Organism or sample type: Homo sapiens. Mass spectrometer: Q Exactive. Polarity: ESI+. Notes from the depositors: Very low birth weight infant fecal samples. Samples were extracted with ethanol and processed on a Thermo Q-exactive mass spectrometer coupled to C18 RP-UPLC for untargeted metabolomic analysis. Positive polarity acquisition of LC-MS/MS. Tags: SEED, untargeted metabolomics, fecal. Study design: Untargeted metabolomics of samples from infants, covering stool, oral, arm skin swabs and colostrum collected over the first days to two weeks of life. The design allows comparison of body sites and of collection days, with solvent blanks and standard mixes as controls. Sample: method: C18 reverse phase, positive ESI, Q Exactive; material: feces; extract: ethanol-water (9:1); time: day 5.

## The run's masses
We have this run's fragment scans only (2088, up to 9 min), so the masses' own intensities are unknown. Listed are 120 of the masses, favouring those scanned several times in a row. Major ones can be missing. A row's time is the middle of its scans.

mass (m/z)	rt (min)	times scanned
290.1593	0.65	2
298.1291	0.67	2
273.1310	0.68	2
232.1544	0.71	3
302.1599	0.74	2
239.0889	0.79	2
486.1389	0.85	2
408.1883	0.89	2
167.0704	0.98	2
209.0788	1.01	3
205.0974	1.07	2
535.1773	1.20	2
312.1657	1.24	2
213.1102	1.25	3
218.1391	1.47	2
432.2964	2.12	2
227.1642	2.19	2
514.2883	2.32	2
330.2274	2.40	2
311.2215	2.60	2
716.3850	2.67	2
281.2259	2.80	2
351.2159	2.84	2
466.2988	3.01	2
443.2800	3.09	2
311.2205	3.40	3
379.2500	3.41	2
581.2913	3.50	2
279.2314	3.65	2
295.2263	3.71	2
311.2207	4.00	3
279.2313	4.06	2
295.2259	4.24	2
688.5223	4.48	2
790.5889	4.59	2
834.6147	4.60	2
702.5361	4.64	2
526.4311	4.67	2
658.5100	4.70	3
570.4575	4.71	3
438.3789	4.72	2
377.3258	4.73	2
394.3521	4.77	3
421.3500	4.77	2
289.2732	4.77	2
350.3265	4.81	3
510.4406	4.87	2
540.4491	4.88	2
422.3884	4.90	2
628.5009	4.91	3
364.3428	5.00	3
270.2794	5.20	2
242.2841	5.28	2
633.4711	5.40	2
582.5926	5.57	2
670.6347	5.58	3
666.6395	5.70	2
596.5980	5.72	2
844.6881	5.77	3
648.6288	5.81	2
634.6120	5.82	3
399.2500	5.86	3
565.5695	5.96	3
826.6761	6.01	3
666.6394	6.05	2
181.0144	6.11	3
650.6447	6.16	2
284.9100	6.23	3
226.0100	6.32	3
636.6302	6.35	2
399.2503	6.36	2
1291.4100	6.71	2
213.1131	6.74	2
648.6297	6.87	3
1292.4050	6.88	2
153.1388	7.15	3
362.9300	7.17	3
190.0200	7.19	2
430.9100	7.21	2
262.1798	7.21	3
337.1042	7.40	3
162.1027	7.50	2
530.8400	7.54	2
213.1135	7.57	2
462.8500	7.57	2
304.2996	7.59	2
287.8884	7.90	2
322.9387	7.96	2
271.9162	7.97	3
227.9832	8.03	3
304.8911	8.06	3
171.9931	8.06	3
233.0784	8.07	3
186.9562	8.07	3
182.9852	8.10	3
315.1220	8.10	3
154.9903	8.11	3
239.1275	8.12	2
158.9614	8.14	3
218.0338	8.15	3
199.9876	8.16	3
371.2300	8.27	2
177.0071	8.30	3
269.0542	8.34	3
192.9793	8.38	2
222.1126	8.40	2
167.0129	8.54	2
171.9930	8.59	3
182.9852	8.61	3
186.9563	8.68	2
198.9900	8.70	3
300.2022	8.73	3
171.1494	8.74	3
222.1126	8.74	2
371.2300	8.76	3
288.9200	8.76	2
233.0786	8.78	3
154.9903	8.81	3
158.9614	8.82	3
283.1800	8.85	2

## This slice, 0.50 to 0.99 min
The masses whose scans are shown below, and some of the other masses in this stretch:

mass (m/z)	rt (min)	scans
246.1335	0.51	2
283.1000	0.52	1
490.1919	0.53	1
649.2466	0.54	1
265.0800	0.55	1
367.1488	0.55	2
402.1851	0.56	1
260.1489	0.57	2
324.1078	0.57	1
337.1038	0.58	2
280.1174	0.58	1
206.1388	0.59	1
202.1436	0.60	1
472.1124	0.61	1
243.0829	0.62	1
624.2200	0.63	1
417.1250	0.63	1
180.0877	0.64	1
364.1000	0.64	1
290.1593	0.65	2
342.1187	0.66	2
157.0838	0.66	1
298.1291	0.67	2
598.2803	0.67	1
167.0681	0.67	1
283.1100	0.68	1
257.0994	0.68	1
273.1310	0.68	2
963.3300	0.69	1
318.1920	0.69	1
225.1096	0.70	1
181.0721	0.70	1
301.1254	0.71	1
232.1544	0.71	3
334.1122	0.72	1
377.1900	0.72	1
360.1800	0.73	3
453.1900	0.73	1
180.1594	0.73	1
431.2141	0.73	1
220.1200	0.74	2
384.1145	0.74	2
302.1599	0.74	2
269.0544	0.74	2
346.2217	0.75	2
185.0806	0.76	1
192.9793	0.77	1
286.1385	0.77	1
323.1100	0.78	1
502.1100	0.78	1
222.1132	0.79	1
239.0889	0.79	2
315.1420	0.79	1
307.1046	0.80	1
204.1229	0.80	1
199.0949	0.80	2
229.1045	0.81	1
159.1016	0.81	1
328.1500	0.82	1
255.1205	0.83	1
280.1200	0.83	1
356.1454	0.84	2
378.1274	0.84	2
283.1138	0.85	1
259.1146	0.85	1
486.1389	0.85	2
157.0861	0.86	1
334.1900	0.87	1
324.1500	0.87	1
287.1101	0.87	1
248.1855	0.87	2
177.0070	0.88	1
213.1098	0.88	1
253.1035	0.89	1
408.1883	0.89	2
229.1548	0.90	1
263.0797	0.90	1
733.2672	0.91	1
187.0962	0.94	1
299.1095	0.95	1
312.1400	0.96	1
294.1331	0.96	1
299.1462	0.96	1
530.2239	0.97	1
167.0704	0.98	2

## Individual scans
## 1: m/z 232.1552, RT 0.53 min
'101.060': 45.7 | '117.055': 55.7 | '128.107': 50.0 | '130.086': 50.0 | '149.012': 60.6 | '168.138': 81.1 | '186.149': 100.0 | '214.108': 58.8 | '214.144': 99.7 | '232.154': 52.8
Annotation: The ion is C11H22NO4+.
Assigned peaks: 232.154 C11H22NO4+ precursor; 214.144 C11H20NO3+ loss of H2O; 186.149 C10H20NO2+ loss of CH2O2; 168.138 C10H18NO+ loss of CH2O2 + H2O; 130.086 C6H12NO2+ loss of C5H10O2; 128.107 C7H14NO+ loss of C4H8O3; 117.055 C5H9O3+ loss of C6H13NO; 101.060 C5H9O2+ loss of C6H13NO2

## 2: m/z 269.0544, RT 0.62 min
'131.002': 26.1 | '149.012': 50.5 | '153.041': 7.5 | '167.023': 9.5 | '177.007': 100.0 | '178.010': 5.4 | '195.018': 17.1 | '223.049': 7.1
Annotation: Likely metal adduct ion.

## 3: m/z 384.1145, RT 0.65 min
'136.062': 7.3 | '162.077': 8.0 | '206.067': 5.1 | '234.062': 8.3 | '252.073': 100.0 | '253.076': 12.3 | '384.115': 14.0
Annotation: Neutral formula C14H17N5O8 ([M+H]+); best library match S-N6-succinyladenosine, SMILES O=C(O)CC(Nc1ncnc2c1ncn2C1OC(CO)C(O)C1O)C(=O)O. Belongs to Nucleosides, nucleotides, and analogues / Purine nucleosides.
Assigned peaks: 384.115 C14H18N5O8+ precursor; 252.073 C9H10N5O4+ (*n1cnc2c(NC(CC(=O)O)C(=O)O)ncnc21)

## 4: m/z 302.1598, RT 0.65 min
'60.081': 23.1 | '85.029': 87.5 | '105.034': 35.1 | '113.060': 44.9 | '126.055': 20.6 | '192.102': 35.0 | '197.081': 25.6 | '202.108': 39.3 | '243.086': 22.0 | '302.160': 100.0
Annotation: acylcarnitine; CAR 7:2;O2; C14H23NO6; [M+H]+.
Assigned peaks: 302.160 C14H24NO6+ precursor; 243.086 C11H15O6+ loss of C3H9N; 202.108 C9H16NO4+ loss of C5H8O2; 197.081 C10H13O4+ loss of C4H11NO2; 192.102 C11H14NO2+; 126.055 C6H8NO2+ loss of C8H16O4; 113.060 C6H9O2+ loss of C8H15NO4; 105.034 C7H5O+; 85.029 C4H5O2+; 60.081 C3H10N+

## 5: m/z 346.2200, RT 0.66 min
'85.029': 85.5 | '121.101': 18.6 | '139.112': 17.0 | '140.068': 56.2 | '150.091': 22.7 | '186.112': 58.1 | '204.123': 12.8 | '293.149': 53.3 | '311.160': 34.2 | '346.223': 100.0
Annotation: Likely the lipid CAR 10:1;O2 (C17H31NO6, [M+H]+).
Assigned peaks: 346.223 C17H32NO6+ precursor; 204.123 C9H18NO4+ loss of C8H14O2; 186.112 C9H16NO3+ loss of C8H16O3; 150.091 C9H12NO+; 139.112 C9H15O+; 121.101 C9H13+; 85.029 C4H5O2+

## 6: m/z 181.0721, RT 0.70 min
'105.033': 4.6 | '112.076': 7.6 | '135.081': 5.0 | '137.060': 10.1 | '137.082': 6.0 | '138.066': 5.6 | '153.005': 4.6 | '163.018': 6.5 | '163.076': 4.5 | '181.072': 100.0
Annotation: Ion C7H9N4O2+, likely [M+H]+ of C7H8N4O2; structure open.

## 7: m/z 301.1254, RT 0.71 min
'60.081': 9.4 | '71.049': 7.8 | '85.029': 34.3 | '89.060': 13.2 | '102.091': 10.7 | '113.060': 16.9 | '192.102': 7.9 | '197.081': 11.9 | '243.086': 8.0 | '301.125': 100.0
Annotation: By mass alone: 89.060 C4H9O2+, 85.029 C4H5O2+, 60.081 C3H10N+. Often a marker: 89.060 (polyethylene glycol unit), 85.029 (the acylcarnitine marker); isomers are possible. No formula scored well. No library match.

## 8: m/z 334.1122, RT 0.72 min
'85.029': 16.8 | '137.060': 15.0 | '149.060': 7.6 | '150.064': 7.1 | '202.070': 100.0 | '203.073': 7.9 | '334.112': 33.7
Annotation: Ion C12H17N5NaO5+, likely [M+Na]+ of C12H17N5O5; structure open. Likely class: Purine nucleosides.
Assigned peaks: 334.112 C12H17N5NaO5+ precursor; 202.070 C7H9N5NaO+ loss of C5H8O4; 150.064 C5H9N3NaO+ loss of C7H8N2O4; 149.060 C9H9O2+ loss of C3H8N5NaO3; 137.060 C8H9O2+ loss of C4H8N5NaO3; 85.029 C4H5O2+

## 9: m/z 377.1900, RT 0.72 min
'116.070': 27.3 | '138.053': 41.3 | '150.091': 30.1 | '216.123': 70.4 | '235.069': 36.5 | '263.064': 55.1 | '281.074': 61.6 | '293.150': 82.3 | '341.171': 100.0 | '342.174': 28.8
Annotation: Ion C16H29N2O8+, likely [M+H]+ of C16H28N2O8; structure open. Likely class: Carboxylic acids and derivatives.
Assigned peaks: 341.171 C16H25N2O6+ loss of 2 H2O; 293.150 C15H21N2O4+; 216.123 C10H18NO4+ loss of C6H11NO4; 150.091 C9H12NO+; 116.070 C5H10NO2+

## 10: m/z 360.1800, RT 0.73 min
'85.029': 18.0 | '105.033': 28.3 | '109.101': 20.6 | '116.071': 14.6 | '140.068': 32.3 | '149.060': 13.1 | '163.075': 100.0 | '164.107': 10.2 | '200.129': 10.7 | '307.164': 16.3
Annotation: Ion formula probably C20H26NO5+.
Assigned peaks: 200.129 C10H18NO3+ loss of C10H8O2; 164.107 C10H14NO+ loss of C10H12O4; 163.075 C10H11O2+ loss of C10H15NO3; 149.060 C9H9O2+; 116.071 C5H10NO2+; 109.101 C8H13+; 105.033 C7H5O+; 85.029 C4H5O2+

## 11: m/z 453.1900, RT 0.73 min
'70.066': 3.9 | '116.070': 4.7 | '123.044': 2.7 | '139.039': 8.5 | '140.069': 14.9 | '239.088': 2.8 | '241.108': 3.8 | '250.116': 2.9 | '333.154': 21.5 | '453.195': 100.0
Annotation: By mass alone: 116.070 C5H10NO2+, 70.066 C4H8N+. Often a marker: 70.066 (proline immonium); isomers are possible. No formula scored well. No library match.

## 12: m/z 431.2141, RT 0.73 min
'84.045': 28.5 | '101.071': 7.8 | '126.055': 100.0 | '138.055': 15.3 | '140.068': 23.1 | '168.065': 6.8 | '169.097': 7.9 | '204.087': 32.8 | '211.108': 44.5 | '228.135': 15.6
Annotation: Ion formula probably C18H31N4O8+.
Assigned peaks: 228.135 C10H18N3O3+; 211.108 C10H15N2O3+; 204.087 C8H14NO5+; 169.097 C8H13N2O2+; 168.065 C8H10NO3+; 138.055 C7H8NO2+; 126.055 C6H8NO2+; 101.071 C4H9N2O+; 84.045 C4H6NO+

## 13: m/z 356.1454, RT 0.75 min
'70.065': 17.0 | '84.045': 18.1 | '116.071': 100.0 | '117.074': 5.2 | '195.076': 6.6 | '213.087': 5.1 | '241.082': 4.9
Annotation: Ion C15H22N3O7+, likely [M+H]+ of C15H21N3O7; structure open.
Ranked candidates: Glu-Glu-Pro, NC(CCC(=O)O)C(=O)NC(CCC(=O)O)C(=O)N1CCCC1C(=O)O as [M+H-H2O]+ 18%; O=C(O)CCC(NC(=O)C1CCC(=O)N1)C(=O)N1CCCC1C(=O)O as [M+H]+ (in silico) 13%; none of these 69%
Assigned peaks: 241.082 C10H13N2O5+ loss of C5H9NO2; 213.087 C9H13N2O4+ loss of C6H9NO3; 195.076 C9H11N2O3+ loss of C6H11NO4; 116.071 C5H10NO2+; 84.045 C4H6NO+; 70.065 C4H8N+

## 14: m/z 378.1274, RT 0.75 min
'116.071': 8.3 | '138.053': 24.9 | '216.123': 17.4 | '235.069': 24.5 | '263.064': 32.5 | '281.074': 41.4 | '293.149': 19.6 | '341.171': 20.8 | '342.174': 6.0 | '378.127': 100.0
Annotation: Comes out with scan 13, and together they fit one molecule, C15H21N3O7, as [M+H]+ there and [M+Na]+ here. That would make the ion C15H21N3NaO7+.
Ranked candidates for C15H21N3O7 [M+Na]+: O=C(O)CCC(NC(=O)C1CCC(=O)N1)C(=O)N1CCCC1C(=O)O (in silico) 19%; none of these 81%
Assigned peaks: 378.127 C15H21N3NaO7+ precursor; 281.074 C10H14N2NaO6+ loss of C5H7NO; 263.064 C10H12N2NaO5+ loss of C5H9NO2; 235.069 C9H12N2NaO4+ loss of C6H9NO3; 216.123 C10H18NO4+ loss of C5H3N2NaO3; 138.053 C5H9NNaO2+; 116.071 C5H10NO2+

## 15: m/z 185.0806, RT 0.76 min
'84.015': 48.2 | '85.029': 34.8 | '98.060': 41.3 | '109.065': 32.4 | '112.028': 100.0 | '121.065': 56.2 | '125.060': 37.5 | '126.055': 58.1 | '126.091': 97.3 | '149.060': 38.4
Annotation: Ion formula probably C9H13O4+. Some main peaks are unassigned, so the spectrum may be mixed.

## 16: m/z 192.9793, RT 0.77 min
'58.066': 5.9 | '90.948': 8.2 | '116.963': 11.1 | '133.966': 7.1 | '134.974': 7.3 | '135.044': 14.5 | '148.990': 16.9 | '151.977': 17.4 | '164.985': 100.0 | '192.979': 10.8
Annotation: Likely inorganic or metal-containing ion.

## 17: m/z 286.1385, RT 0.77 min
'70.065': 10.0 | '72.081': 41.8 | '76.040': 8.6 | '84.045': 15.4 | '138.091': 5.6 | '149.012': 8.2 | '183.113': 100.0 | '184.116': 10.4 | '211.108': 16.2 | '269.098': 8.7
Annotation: The ion is C12H20N3O5+.
Ranked candidates for C12H21N3O6 [M+H-H2O]+: Glu-Val-Gly, CC(C)C(NC(=O)C(N)CCC(=O)O)C(=O)NCC(=O)O 19%; none of these 81%
Assigned peaks: 211.108 C10H15N2O3+ loss of C2H5NO2; 183.113 C9H15N2O2+ loss of C3H5NO3; 138.091 C8H12NO+ loss of C4H8N2O4; 84.045 C4H6NO+; 76.040 C2H6NO2+; 72.081 C4H10N+; 70.065 C4H8N+

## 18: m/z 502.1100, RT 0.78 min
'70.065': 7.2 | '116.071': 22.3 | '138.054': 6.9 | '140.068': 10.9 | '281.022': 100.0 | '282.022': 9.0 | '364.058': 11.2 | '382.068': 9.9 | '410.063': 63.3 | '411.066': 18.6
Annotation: By mass alone: 116.071 C5H10NO2+, 70.065 C4H8N+. Ranked ion formulas (unconfirmed): C25H21NNaO9+, score 0.18. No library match.

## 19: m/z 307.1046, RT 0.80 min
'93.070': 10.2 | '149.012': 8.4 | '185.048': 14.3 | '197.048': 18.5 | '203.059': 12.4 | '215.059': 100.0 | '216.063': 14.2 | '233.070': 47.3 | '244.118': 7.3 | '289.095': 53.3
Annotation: Losses from the precursor: H2O to 289.095. By mass alone: 93.070 C7H9+. No formula scored well. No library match.

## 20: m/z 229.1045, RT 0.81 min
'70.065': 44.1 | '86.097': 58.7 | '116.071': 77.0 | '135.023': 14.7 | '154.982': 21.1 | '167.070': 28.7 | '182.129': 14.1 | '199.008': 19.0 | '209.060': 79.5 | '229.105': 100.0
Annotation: By mass alone: 86.097 C5H12N+, 70.065 C4H8N+. Often a marker: 86.097 (leucine or isoleucine immonium), 70.065 (proline immonium); isomers are possible. No formula scored well. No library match.

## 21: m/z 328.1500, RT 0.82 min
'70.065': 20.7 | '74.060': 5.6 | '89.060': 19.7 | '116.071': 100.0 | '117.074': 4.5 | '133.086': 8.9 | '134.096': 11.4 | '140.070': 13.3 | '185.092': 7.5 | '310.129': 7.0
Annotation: Ion C14H22N3O6+, likely [M+H]+ of C14H21N3O6; structure open.
Assigned peaks: 185.092 C8H13N2O3+ loss of C6H9NO3; 140.070 C7H10NO2+ loss of C7H12N2O4; 134.096 C9H12N+ loss of C5H10N2O6; 133.086 C6H13O3+ loss of C8H9N3O3; 116.071 C5H10NO2+; 89.060 C4H9O2+; 74.060 C3H8NO+; 70.065 C4H8N+

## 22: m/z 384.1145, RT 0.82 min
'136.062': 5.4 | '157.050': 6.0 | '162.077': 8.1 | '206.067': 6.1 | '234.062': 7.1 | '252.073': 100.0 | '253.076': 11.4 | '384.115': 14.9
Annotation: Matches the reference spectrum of S-N6-succinyladenosine. Formula C14H17N5O8, ion [M+H]+, structure O=C(O)CC(Nc1ncnc2c1ncn2C1OC(CO)C(O)C1O)C(=O)O.
Assigned peaks: 384.115 C14H18N5O8+ precursor; 252.073 C9H10N5O4+ (*n1cnc2c(NC(CC(=O)O)C(=O)O)ncnc21); 162.077 C7H8N5+; 136.062 C5H6N5+ protonated adenine

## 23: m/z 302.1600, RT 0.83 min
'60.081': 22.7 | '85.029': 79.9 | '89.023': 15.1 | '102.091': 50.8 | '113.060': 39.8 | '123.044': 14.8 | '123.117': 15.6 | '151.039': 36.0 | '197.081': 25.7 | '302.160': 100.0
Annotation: [M+H]+ of CAR 7:2;O2, C14H23NO6 (rule-based lipid annotation).
Assigned peaks: 302.160 C14H24NO6+ precursor; 197.081 C10H13O4+ loss of C4H11NO2; 151.039 C8H7O3+; 123.117 C9H15+ loss of C5H9NO6; 123.044 C7H7O2+ loss of C7H17NO4; 113.060 C6H9O2+ loss of C8H15NO4; 102.091 C5H12NO+; 89.023 C3H5O3+; 85.029 C4H5O2+; 60.081 C3H10N+

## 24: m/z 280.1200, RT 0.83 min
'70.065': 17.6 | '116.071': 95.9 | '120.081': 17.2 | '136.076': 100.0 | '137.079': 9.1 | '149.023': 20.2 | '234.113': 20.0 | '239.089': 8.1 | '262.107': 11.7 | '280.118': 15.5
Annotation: Ion C14H18NO5+, likely [M+H]+ of C14H17NO5; structure open. Likely class: Carboxylic acids and derivatives.
Assigned peaks: 280.118 C14H18NO5+ precursor; 262.107 C14H16NO4+ loss of H2O; 234.113 C13H16NO3+ loss of CH2O2; 149.023 C8H5O3+ loss of C6H13NO2; 136.076 C8H10NO+ loss of C6H8O4; 120.081 C8H10N+ loss of C6H8O5; 116.071 C5H10NO2+ loss of C9H8O3; 70.065 C4H8N+

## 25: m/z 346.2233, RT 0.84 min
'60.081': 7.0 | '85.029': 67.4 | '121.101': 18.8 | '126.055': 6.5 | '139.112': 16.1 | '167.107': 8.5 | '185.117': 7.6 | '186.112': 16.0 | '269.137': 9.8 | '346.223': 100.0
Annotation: Level 3: CAR 10:1;O2 | C17H31NO6 | [M+H]+. Only the carbons, unsaturation and extra oxygens of the chain are known.
Assigned peaks: 346.223 C17H32NO6+ precursor; 269.137 C14H21O5+; 186.112 C9H16NO3+ loss of C8H16O3; 185.117 C10H17O3+ loss of C7H15NO3; 167.107 C10H15O2+ loss of C7H17NO4; 139.112 C9H15O+; 126.055 C6H8NO2+; 121.101 C9H13+; 85.029 C4H5O2+; 60.081 C3H10N+

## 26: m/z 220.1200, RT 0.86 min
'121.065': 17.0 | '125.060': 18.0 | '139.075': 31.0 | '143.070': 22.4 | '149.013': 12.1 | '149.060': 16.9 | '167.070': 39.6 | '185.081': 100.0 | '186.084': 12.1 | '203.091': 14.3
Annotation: Ion C9H18NO5+, likely [M+NH4]+ of C9H14O5; structure open.
Ranked candidates for C9H14O5 [M+NH4]+: 3-hydroxy-4-(6-oxooxan-2-yl)butanoic acid, O=C(O)CC(O)CC1CCCC(=O)O1 4%; 4-oxononanedioic acid, O=C(O)CCCCC(=O)CCC(=O)O 4%; O=C(O)CCC1CCC(CC(=O)O)O1 (in silico) 3%; none of these 89%
Assigned peaks: 203.091 C9H15O5+ loss of NH3; 185.081 C9H13O4+ loss of H2O + NH3; 167.070 C9H11O3+ loss of 2 H2O + NH3; 149.060 C9H9O2+; 143.070 C7H11O3+ loss of C2H7NO2; 139.075 C8H11O2+; 125.060 C7H9O2+; 121.065 C8H9O+

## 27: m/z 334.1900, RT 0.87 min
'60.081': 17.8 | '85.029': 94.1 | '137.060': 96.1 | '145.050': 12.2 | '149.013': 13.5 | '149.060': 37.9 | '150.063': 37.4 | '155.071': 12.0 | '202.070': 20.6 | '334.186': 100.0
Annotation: By mass alone: 85.029 C4H5O2+, 60.081 C3H10N+. Often a marker: 85.029 (the acylcarnitine marker); isomers are possible. No formula scored well. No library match.

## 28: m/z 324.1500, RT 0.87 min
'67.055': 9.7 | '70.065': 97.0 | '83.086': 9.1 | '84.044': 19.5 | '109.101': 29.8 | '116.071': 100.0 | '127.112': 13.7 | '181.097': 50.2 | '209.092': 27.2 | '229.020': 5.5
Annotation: By mass alone: 116.071 C5H10NO2+, 109.101 C8H13+, 84.044 C4H6NO+, 83.086 C6H11+, 70.065 C4H8N+, 67.055 C5H7+. Often a marker: 84.044 (glutamate or glutamine fragment), 70.065 (proline immonium); isomers are possible. No formula scored well. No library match.

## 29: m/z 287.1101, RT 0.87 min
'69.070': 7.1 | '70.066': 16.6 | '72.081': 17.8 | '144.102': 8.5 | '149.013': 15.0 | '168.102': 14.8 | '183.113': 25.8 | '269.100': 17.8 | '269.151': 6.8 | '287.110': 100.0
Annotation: Losses from the precursor: H2O to 269.100. By mass alone: 72.081 C4H10N+, 70.066 C4H8N+, 69.070 C5H9+. Often a marker: 70.066 (proline immonium); isomers are possible. No formula scored well. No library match.

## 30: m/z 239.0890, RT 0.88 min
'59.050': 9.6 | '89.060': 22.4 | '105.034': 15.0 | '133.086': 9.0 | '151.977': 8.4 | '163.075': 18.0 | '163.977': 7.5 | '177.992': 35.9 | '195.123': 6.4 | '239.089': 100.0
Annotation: By mass alone: 89.060 C4H9O2+, 59.050 C3H7O+. Often a marker: 89.060 (polyethylene glycol unit); isomers are possible. No formula scored well. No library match.

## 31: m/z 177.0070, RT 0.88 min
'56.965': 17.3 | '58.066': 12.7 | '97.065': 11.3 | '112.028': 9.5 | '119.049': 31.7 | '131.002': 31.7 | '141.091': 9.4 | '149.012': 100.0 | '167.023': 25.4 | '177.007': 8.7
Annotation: Probably not a sample metabolite as such: calcium adduct ion, CaC4H9O5+.

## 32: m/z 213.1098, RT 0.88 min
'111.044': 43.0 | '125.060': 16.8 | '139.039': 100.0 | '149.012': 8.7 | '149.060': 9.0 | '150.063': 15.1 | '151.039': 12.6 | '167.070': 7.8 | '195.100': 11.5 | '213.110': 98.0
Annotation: Ion formula probably C9H18NaO4+. This spectrum alone may not be enough to confirm it.

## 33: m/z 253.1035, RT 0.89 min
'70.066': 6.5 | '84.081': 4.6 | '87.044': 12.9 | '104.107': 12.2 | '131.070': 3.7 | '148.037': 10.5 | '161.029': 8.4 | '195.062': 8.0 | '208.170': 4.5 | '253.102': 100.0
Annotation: By mass alone: 87.044 C4H7O2+. No formula scored well. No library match.

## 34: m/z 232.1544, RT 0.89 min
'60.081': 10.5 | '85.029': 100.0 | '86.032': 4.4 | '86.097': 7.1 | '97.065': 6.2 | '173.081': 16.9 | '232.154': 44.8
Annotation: Fragments are those of a acylcarnitine. Mass fits CAR 4:0, C11H21NO4, as [M+H]+.
Assigned peaks: 232.154 C11H22NO4+ precursor; 173.081 C8H13O4+ loss of C3H9N; 97.065 C6H9O+ loss of C5H13NO3; 86.097 C5H12N+ loss of C6H10O4; 85.029 C4H5O2+ loss of C7H17NO2; 60.081 C3H10N+ loss of C8H12O4

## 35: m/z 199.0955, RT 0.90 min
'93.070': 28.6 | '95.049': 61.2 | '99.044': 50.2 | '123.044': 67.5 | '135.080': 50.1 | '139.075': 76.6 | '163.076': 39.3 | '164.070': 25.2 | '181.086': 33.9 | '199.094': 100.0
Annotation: Losses from the precursor: H2O to 181.086, C2H4O2 to 139.075, CH2O2 + H2O to 135.080. By mass alone: 93.070 C7H9+. No formula scored well. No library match.

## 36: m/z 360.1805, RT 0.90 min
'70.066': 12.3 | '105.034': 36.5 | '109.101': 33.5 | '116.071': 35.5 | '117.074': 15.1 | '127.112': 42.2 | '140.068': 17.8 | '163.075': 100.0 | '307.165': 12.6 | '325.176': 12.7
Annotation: Ion formula probably C20H26NO5+.
Ranked candidates for C20H22O5 [M+NH4]+: Di(propylene glycol) dibenzoate, CC(COCC(C)OC(=O)c1ccccc1)OC(=O)c1ccccc1 20%; 2-(2-benzoyloxypropoxy)propyl benzoate, CC(COC(=O)c1ccccc1)OCC(C)OC(=O)c1ccccc1 3%; none of these 77%
Assigned peaks: 163.075 C10H11O2+ loss of C10H15NO3; 127.112 C8H15O+; 116.071 C5H10NO2+; 109.101 C8H13+; 105.034 C7H5O+; 70.066 C4H8N+

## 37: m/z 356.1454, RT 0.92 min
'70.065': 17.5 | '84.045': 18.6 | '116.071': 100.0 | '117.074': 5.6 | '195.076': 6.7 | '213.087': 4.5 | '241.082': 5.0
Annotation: Ion C15H22N3O7+, likely [M+H]+ of C15H21N3O7; structure open.
Ranked candidates: Glu-Glu-Pro, NC(CCC(=O)O)C(=O)NC(CCC(=O)O)C(=O)N1CCCC1C(=O)O as [M+H-H2O]+ 18%; O=C(O)CCC(NC(=O)C1CCC(=O)N1)C(=O)N1CCCC1C(=O)O as [M+H]+ (in silico) 13%; none of these 69%
Assigned peaks: 241.082 C10H13N2O5+ loss of C5H9NO2; 213.087 C9H13N2O4+ loss of C6H9NO3; 195.076 C9H11N2O3+ loss of C6H11NO4; 116.071 C5H10NO2+; 84.045 C4H6NO+; 70.065 C4H8N+

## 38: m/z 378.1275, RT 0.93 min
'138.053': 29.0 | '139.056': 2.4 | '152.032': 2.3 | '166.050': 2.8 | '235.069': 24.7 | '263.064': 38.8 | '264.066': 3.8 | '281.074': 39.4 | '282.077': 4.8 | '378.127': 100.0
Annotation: Appears at about the same time as scan 13, and together they fit one molecule, C15H21N3O7, as [M+H]+ there and [M+Na]+ here. The ion is then C15H21N3NaO7+.
Ranked candidates for C15H21N3O7 [M+Na]+: O=C(O)CCC(NC(=O)C1CCC(=O)N1)C(=O)N1CCCC1C(=O)O (in silico) 20%; none of these 80%
Assigned peaks: 378.127 C15H21N3NaO7+ precursor; 281.074 C10H14N2NaO6+ loss of C5H7NO; 263.064 C10H12N2NaO5+ loss of C5H9NO2; 235.069 C9H12N2NaO4+ loss of C6H9NO3; 166.050 C8H8NO3+; 152.032 C5H7NNaO3+; 138.053 C5H9NNaO2+

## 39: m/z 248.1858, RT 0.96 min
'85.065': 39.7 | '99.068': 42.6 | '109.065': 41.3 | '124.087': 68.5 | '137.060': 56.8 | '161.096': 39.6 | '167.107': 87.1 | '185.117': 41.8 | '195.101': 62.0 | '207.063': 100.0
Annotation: The ion is C12H26NO4+.
Assigned peaks: 185.117 C10H17O3+; 167.107 C10H15O2+; 109.065 C7H9O+; 85.065 C5H9O+ loss of C7H17NO3

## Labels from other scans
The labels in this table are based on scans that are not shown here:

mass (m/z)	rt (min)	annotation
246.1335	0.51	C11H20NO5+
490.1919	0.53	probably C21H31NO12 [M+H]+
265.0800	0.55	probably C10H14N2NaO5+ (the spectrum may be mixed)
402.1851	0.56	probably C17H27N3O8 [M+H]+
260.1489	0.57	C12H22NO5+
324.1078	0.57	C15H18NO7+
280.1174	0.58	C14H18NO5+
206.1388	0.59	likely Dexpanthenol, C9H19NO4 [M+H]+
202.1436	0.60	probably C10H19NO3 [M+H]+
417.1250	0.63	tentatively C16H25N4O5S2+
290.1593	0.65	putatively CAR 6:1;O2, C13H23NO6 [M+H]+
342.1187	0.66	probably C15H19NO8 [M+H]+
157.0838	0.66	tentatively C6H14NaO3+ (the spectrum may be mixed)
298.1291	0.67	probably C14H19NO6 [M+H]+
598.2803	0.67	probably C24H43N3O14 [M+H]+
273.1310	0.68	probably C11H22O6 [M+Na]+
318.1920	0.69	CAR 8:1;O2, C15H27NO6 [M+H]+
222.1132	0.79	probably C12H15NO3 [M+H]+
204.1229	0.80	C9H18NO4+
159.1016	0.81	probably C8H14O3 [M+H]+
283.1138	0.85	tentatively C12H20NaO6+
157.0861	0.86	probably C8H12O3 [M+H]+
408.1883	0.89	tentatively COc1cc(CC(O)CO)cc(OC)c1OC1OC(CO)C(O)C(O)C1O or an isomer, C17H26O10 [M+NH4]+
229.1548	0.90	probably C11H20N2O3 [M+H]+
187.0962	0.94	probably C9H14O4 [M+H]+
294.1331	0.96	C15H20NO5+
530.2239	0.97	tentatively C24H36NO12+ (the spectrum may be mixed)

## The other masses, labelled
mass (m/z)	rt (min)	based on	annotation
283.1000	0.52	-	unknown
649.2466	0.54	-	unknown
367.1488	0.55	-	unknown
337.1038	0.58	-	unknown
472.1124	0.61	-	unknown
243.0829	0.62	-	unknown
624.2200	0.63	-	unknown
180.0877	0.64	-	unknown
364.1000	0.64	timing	probably [M+Na]+ of the molecule that gives 342.1187 (C15H19NO8)
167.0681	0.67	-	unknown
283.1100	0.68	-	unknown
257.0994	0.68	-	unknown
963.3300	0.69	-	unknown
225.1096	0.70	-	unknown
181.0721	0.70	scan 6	probably C7H8N4O2 [M+H]+
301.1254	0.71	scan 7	unknown
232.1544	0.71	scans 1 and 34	CAR 4:0, C11H21NO4 [M+H]+
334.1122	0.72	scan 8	probably C12H17N5O5 [M+Na]+
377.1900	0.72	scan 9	probably C16H28N2O8 [M+H]+
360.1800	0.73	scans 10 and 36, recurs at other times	tentatively C20H26NO5+ (perhaps background, or a peak's tail)
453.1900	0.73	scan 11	unknown
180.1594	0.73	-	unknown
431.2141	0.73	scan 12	tentatively C18H31N4O8+
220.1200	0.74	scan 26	probably C9H14O5 [M+NH4]+
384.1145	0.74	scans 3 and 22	putatively S-N6-succinyladenosine, C14H17N5O8 [M+H]+
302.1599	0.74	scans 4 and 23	CAR 7:2;O2, C14H23NO6 [M+H]+
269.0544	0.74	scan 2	probably a metal adduct ion
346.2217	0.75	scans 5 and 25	likely CAR 10:1;O2, C17H31NO6 [M+H]+
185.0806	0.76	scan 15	tentatively C9H13O4+ (the spectrum may be mixed)
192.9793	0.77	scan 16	probably an inorganic or metal-containing ion
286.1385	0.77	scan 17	C12H20N3O5+
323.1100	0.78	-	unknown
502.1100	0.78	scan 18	unknown
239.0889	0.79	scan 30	unknown
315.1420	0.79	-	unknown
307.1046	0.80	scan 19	unknown
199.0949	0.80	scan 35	unknown
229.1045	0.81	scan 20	unknown
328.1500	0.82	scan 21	probably C14H21N3O6 [M+H]+
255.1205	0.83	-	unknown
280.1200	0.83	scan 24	probably C14H17NO5 [M+H]+
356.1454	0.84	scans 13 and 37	probably C15H21N3O7 [M+H]+
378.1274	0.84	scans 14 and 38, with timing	probably [M+Na]+ of the molecule that gives 356.1454 (C15H21N3O7)
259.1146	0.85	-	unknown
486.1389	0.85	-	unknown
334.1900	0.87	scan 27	unknown
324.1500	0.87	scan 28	unknown
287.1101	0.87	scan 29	unknown
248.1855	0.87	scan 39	C12H26NO4+
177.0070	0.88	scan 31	probably a calcium adduct ion
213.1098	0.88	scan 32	tentatively C9H18NaO4+
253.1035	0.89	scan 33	unknown
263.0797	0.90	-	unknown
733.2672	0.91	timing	probably [2M+Na]+ of the molecule that gives 356.1454 (C15H21N3O7)
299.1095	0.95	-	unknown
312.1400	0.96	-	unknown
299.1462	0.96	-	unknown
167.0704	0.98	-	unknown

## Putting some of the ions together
- At 0.66 min, 2 masses probably come from one molecule, C15H19NO8: 342.1187 [M+H]+ and 364.1000 [M+Na]+.
- At 0.84 min, 3 masses probably come from one molecule, C15H21N3O7: 356.1454 [M+H]+, 378.1274 [M+Na]+ and 733.2672 [2M+Na]+.